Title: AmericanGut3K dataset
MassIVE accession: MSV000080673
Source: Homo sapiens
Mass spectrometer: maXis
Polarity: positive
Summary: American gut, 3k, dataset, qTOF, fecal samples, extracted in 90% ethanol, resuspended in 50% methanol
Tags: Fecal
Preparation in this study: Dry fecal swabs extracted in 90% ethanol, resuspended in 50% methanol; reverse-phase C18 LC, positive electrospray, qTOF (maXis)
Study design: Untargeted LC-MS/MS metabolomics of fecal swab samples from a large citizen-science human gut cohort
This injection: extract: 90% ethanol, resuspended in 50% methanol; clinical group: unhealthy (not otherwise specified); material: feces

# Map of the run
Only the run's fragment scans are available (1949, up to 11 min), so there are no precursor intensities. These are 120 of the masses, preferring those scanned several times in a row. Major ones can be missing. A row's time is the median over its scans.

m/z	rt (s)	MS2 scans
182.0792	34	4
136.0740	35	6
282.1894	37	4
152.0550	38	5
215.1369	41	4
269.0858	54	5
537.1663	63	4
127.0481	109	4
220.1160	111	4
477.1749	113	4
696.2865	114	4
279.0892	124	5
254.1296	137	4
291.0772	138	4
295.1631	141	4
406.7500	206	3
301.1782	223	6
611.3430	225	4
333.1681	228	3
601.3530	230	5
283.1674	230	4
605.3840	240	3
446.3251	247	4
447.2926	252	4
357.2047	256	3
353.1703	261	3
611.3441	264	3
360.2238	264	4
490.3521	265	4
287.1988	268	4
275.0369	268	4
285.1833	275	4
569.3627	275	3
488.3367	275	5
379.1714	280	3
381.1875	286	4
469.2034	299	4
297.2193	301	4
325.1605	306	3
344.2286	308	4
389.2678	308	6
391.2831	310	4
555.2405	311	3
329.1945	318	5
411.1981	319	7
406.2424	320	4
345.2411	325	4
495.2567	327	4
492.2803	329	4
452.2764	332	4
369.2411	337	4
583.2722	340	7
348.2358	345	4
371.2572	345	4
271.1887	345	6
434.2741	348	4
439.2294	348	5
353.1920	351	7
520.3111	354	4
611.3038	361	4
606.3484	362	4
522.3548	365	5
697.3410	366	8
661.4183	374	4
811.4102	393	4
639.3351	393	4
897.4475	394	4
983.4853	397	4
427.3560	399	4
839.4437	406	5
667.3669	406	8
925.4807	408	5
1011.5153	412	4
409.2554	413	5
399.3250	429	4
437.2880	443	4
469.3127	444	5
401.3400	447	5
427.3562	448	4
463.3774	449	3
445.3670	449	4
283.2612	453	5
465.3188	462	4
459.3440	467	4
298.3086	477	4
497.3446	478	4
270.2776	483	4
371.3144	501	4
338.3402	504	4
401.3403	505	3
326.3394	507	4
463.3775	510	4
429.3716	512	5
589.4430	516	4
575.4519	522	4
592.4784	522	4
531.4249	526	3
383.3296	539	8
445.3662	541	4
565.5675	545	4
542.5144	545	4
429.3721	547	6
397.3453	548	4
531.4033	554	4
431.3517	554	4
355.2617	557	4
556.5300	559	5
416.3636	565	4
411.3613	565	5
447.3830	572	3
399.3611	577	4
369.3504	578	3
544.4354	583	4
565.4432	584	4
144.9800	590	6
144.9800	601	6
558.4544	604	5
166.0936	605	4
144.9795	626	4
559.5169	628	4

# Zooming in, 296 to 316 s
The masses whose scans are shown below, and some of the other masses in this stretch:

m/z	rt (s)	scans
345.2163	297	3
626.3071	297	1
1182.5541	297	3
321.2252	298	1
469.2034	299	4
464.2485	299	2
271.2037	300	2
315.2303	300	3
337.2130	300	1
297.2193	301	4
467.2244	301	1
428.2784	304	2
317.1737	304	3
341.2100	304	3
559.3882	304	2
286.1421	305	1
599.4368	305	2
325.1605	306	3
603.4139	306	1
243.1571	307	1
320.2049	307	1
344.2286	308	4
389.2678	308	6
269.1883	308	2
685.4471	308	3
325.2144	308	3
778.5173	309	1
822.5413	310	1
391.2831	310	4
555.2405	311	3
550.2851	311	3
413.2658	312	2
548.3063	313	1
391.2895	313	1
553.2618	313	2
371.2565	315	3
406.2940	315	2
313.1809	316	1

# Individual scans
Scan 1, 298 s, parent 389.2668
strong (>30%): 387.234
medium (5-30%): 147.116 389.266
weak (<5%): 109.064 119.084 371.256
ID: The ion is C24H37O4+. This scan alone may not settle the call. Much of the strong signal is not assigned to this ion.

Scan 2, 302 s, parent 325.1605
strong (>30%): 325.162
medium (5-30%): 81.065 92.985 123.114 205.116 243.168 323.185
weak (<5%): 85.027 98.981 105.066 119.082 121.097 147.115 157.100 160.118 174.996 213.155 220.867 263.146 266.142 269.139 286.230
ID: Low-mass fragments fit 157.100 C12H13+, 147.115 C11H15+.

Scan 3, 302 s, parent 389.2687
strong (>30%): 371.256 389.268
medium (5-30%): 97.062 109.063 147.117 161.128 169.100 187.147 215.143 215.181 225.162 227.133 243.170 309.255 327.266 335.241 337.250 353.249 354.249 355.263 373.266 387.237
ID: Neutral losses: H2O to 371.256. Low-mass fragments fit 169.100 C13H13+.

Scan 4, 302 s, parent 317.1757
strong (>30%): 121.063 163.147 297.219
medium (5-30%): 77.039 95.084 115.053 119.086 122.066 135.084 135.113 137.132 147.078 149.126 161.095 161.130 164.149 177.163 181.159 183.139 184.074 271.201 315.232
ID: Low-mass fragments fit 163.147 C12H19+, 149.126 C6H17N2O2+, 137.132 C10H17+, 115.053 C9H7+, 95.084 C7H11+.

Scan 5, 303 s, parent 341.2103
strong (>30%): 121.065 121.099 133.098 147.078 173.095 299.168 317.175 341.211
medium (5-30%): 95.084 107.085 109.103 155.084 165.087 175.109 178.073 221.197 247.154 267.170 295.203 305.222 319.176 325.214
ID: Low-mass fragments fit 155.084 C12H11+, 107.085 C8H11+, 95.084 C7H11+.

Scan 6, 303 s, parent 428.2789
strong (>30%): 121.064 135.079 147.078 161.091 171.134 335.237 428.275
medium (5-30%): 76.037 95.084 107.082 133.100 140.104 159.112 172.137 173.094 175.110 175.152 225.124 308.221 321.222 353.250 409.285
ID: Low-mass fragments fit 133.100 C10H13+, 76.037 C2H6NO2+.

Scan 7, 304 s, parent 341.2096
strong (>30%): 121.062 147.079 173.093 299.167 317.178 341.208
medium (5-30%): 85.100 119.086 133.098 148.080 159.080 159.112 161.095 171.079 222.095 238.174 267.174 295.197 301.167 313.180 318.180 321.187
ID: The ion is C22H29O3+.

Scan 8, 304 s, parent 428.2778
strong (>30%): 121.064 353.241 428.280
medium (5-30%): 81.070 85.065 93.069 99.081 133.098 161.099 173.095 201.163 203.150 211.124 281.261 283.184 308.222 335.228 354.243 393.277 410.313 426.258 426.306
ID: Low-mass fragments fit 93.069 C7H9+, 81.070 C6H9+.

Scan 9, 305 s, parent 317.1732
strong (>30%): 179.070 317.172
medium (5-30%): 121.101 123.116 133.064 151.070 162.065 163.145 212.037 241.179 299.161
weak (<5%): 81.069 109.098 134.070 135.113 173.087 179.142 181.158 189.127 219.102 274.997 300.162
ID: Best ion formula, uncertain: C19H25O4+.
Chance of each structure: CC(C)(C(=O)O)c1cc(O)c2c(c1)OC(C)(C)C1CCC(O)CC21 as [M+H-H2O]+ 0.21; CCCc1cc2c(c(O)c1C(=O)O)C1C=CCCC1C(C)(C)O2 as [M+H]+ 0.16; CCCc1cc2c(c(O)c1C(=O)O)C1CC(C)=CC1(C(C)C)O2 as [M+H]+ 0.09; not listed 0.54
Peak formulas, by exact mass: 81.069 = C6H9+; 123.116 = C9H15+; 133.064 = C9H9O+; 163.145 = C12H19+; 179.070 = C10H11O3+; 179.142 = C12H19O+; 181.158 = C12H21O+; 299.161 = C19H23O3+ loss of H2O; 317.172 = C19H25O4+ precursor

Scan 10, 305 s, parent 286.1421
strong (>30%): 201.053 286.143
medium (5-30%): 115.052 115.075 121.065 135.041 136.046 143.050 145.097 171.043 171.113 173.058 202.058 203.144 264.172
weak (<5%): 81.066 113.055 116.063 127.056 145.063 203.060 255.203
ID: Low-mass fragments fit 115.075 C6H11O2+. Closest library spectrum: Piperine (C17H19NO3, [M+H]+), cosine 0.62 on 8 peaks; too weak to name it.

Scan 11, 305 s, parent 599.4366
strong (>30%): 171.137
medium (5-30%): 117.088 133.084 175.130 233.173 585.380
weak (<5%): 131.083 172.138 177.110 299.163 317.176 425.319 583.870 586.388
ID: [M+H]+ of C30H62O11; a weak lead is PPG (10), CC(O)COC(C)COC(C)COC(C)COC(C)COC(C)COC(C)COC(C)COC(C)COC(C)CO or something close to it. This scan alone may not settle the call.
Chance of each structure for C30H62O11 [M+H]+: PPG (10), CC(O)COC(C)COC(C)COC(C)COC(C)COC(C)COC(C)COC(C)COC(C)COC(C)CO 0.42; CC(O)COC(C)COC(C)COC(C)COC(C)COCC(C)OCC(C)OCC(C)OCC(C)OCC(C)O 0.16; not listed 0.42
Peak formulas, by exact mass: 133.084 = C6H13O3+; 171.137 = C10H19O2+; 175.130 = C9H19O3+; 233.173 = C12H25O4+; 299.163 = C19H23O3+

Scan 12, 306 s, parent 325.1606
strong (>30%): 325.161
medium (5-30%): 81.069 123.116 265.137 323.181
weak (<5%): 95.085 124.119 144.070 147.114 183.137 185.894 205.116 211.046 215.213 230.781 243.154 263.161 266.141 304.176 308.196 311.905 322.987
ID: Best ion formula, uncertain: C15H26NaO6+. This scan alone may not settle the call.
Peak formulas, by exact mass: 81.069 = C6H9+; 95.085 = C7H11+; 123.116 = C9H15+; 183.137 = C11H19O2+; 205.116 = C11H18NaO2+; 265.137 = C13H22NaO4+ loss of C2H4O2; 325.161 = C15H26NaO6+ precursor

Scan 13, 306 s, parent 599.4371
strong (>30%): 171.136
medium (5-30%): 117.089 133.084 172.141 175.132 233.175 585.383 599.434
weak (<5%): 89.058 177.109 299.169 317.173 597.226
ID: [M+H]+ of C30H62O11; a weak lead is PPG (10), CC(O)COC(C)COC(C)COC(C)COC(C)COC(C)COC(C)COC(C)COC(C)COC(C)CO or something close to it. This scan alone may not settle the call.
Chance of each structure for C30H62O11 [M+H]+: PPG (10), CC(O)COC(C)COC(C)COC(C)COC(C)COC(C)COC(C)COC(C)COC(C)COC(C)CO 0.42; CC(O)COC(C)COC(C)COC(C)COC(C)COCC(C)OCC(C)OCC(C)OCC(C)OCC(C)O 0.16; not listed 0.42
Peak formulas, by exact mass: 89.058 = C4H9O2+; 117.089 = C6H13O2+; 133.084 = C6H13O3+; 171.136 = C10H19O2+; 175.132 = C9H19O3+; 177.109 = C8H17O4+; 317.173 = C19H25O4+; 599.434 = C30H63O11+ precursor

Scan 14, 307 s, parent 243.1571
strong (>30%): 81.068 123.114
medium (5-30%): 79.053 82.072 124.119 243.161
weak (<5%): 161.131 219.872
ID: C13H23O4+; most likely C13H22O4 as [M+H]+. No structure assigned.
Peak formulas, by exact mass: 79.053 = C6H7+; 81.068 = C6H9+; 123.114 = C9H15+

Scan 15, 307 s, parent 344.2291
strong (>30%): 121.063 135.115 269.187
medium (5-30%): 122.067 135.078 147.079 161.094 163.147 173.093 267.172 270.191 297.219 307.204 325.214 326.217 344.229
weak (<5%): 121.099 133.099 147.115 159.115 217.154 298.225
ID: Low-mass fragments fit 163.147 C12H19+. Tentative formulas, best first: C20H30N3O2+ 0.31.

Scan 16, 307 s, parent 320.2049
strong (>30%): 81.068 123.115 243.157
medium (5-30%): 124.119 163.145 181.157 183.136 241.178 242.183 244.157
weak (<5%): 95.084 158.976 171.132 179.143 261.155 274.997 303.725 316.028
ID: C15H30NO6+; most likely C15H26O6 as [M+NH4]+. No structure assigned.
Peak formulas, by exact mass: 81.068 = C6H9+; 95.084 = C7H11+; 123.115 = C9H15+; 181.157 = C12H21O+; 183.136 = C11H19O2+; 241.178 = C14H25O3+ loss of CH5NO3; 243.157 = C13H23O4+ loss of C2H7NO2

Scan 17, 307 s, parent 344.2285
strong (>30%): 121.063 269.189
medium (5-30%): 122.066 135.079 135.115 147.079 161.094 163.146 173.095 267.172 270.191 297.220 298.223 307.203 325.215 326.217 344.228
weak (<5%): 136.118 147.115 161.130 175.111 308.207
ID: Tentative formulas, best first: C20H30N3O2+ 0.57. The first would be C20H29N3O2 as [M+H]+. Under C20H30N3O2+: peaks explained: 269.189 C19H25O+, 267.172 C19H23O+, 173.095 C12H13O+, 163.146 C12H19+, 161.130 C12H17+, 161.094 C11H13O+, 147.079 C10H11O+, 135.115 C10H15+, 135.079 C9H11O+, 121.063 C8H9O+.

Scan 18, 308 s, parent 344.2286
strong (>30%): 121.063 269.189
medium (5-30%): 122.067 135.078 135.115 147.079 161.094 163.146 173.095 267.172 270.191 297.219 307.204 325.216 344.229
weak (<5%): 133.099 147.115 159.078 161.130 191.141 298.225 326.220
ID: Low-mass fragments fit 163.146 C12H19+, 135.115 C10H15+.

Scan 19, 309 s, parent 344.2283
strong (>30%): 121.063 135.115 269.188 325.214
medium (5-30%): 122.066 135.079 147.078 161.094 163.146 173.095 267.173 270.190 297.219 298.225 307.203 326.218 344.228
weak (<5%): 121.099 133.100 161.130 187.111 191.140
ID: Low-mass fragments fit 163.146 C12H19+, 135.115 C10H15+.

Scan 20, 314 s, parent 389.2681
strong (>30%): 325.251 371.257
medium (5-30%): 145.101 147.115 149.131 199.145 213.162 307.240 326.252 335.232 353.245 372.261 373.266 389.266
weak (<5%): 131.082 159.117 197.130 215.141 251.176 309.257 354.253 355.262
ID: [M+H]+ of C24H36O4; a weak lead is 3,12-Diketocholanic acid, CC(CCC(=O)O)C1CCC2C3CCC4CC(=O)CCC4(C)C3CC(=O)C12C or something close to it. Likely class: Steroids and steroid derivatives.
Chance of each structure for C24H36O4 [M+H]+: 3,12-Diketocholanic acid, CC(CCC(=O)O)C1CCC2C3CCC4CC(=O)CCC4(C)C3CC(=O)C12C 0.32; 7,12-Dioxo-5beta-cholan-24-oic acid, CC(CCC(=O)O)C1CCC2C3C(=O)CC4CCCCC4(C)C3CC(=O)C12C 0.05; not listed 0.63
Peak formulas, by exact mass: 147.115 = C11H15+; 149.131 = C11H17+; 197.130 = C15H17+; 199.145 = C15H19+; 213.162 = C16H21+; 307.240 = C23H31+; 325.251 = C23H33O+ loss of CH2O2 + H2O; 335.232 = C24H31O+ loss of 3 H2O; 353.245 = C24H33O2+ loss of 2 H2O; 371.257 = C24H35O3+ loss of H2O; 389.266 = C24H37O4+ precursor

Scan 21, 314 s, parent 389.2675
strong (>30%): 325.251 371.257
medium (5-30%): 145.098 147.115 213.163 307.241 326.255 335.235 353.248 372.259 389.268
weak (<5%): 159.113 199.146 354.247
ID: The ion is C24H37O4+.

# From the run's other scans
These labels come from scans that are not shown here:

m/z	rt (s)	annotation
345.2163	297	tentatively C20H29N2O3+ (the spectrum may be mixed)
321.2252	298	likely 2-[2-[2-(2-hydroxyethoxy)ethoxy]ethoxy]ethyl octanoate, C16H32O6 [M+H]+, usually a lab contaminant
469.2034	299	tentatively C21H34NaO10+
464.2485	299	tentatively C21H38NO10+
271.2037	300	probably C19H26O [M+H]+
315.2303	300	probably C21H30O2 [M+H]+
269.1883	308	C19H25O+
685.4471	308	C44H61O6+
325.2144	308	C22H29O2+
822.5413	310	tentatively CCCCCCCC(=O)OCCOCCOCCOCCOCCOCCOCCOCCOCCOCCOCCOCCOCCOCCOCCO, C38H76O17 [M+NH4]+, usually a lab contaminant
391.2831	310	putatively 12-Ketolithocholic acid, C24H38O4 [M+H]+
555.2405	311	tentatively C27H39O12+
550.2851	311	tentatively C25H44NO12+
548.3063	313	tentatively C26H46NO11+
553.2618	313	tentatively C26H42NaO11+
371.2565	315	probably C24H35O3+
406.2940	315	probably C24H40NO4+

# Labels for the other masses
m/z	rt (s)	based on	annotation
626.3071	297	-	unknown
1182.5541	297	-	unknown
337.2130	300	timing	probably [M+Na]+ of the molecule that gives 315.2303 (C21H30O2)
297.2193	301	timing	probably [M+H-H2O]+ of the molecule that gives 315.2303 (C21H30O2)
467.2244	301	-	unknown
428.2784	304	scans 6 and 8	unknown
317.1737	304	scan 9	tentatively C19H25O4+
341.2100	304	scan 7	probably C22H29O3+
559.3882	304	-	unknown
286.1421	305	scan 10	unknown
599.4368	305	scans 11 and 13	tentatively PPG (10) or an isomer, C30H62O11 [M+H]+, usually a lab contaminant
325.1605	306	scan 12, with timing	probably [M+Na]+ of the molecule that gives 320.2049 (C15H26O6)
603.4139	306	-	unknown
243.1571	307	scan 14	probably C13H22O4 [M+H]+
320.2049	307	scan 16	probably C15H26O6 [M+NH4]+
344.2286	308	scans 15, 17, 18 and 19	unknown
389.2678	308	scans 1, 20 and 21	tentatively 3,12-Diketocholanic acid or an isomer, C24H36O4 [M+H]+
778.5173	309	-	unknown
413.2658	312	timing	probably [M+Na]+ of the molecule that gives 391.2831 (putatively 12-Ketolithocholic acid)
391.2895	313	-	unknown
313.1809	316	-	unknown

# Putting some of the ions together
- At 300 s, 3 masses probably come from one molecule, C21H30O2: 315.2303 [M+H]+, 337.2130 [M+Na]+ and 297.2193 [M+H-H2O]+.
- At 307 s, 2 masses probably come from one molecule, C15H26O6: 320.2049 [M+NH4]+ and 325.1605 [M+Na]+.
- At 310 s, 2 masses probably come from one molecule, putatively 12-Ketolithocholic acid (C24H38O4): 391.2831 [M+H]+ and 413.2658 [M+Na]+.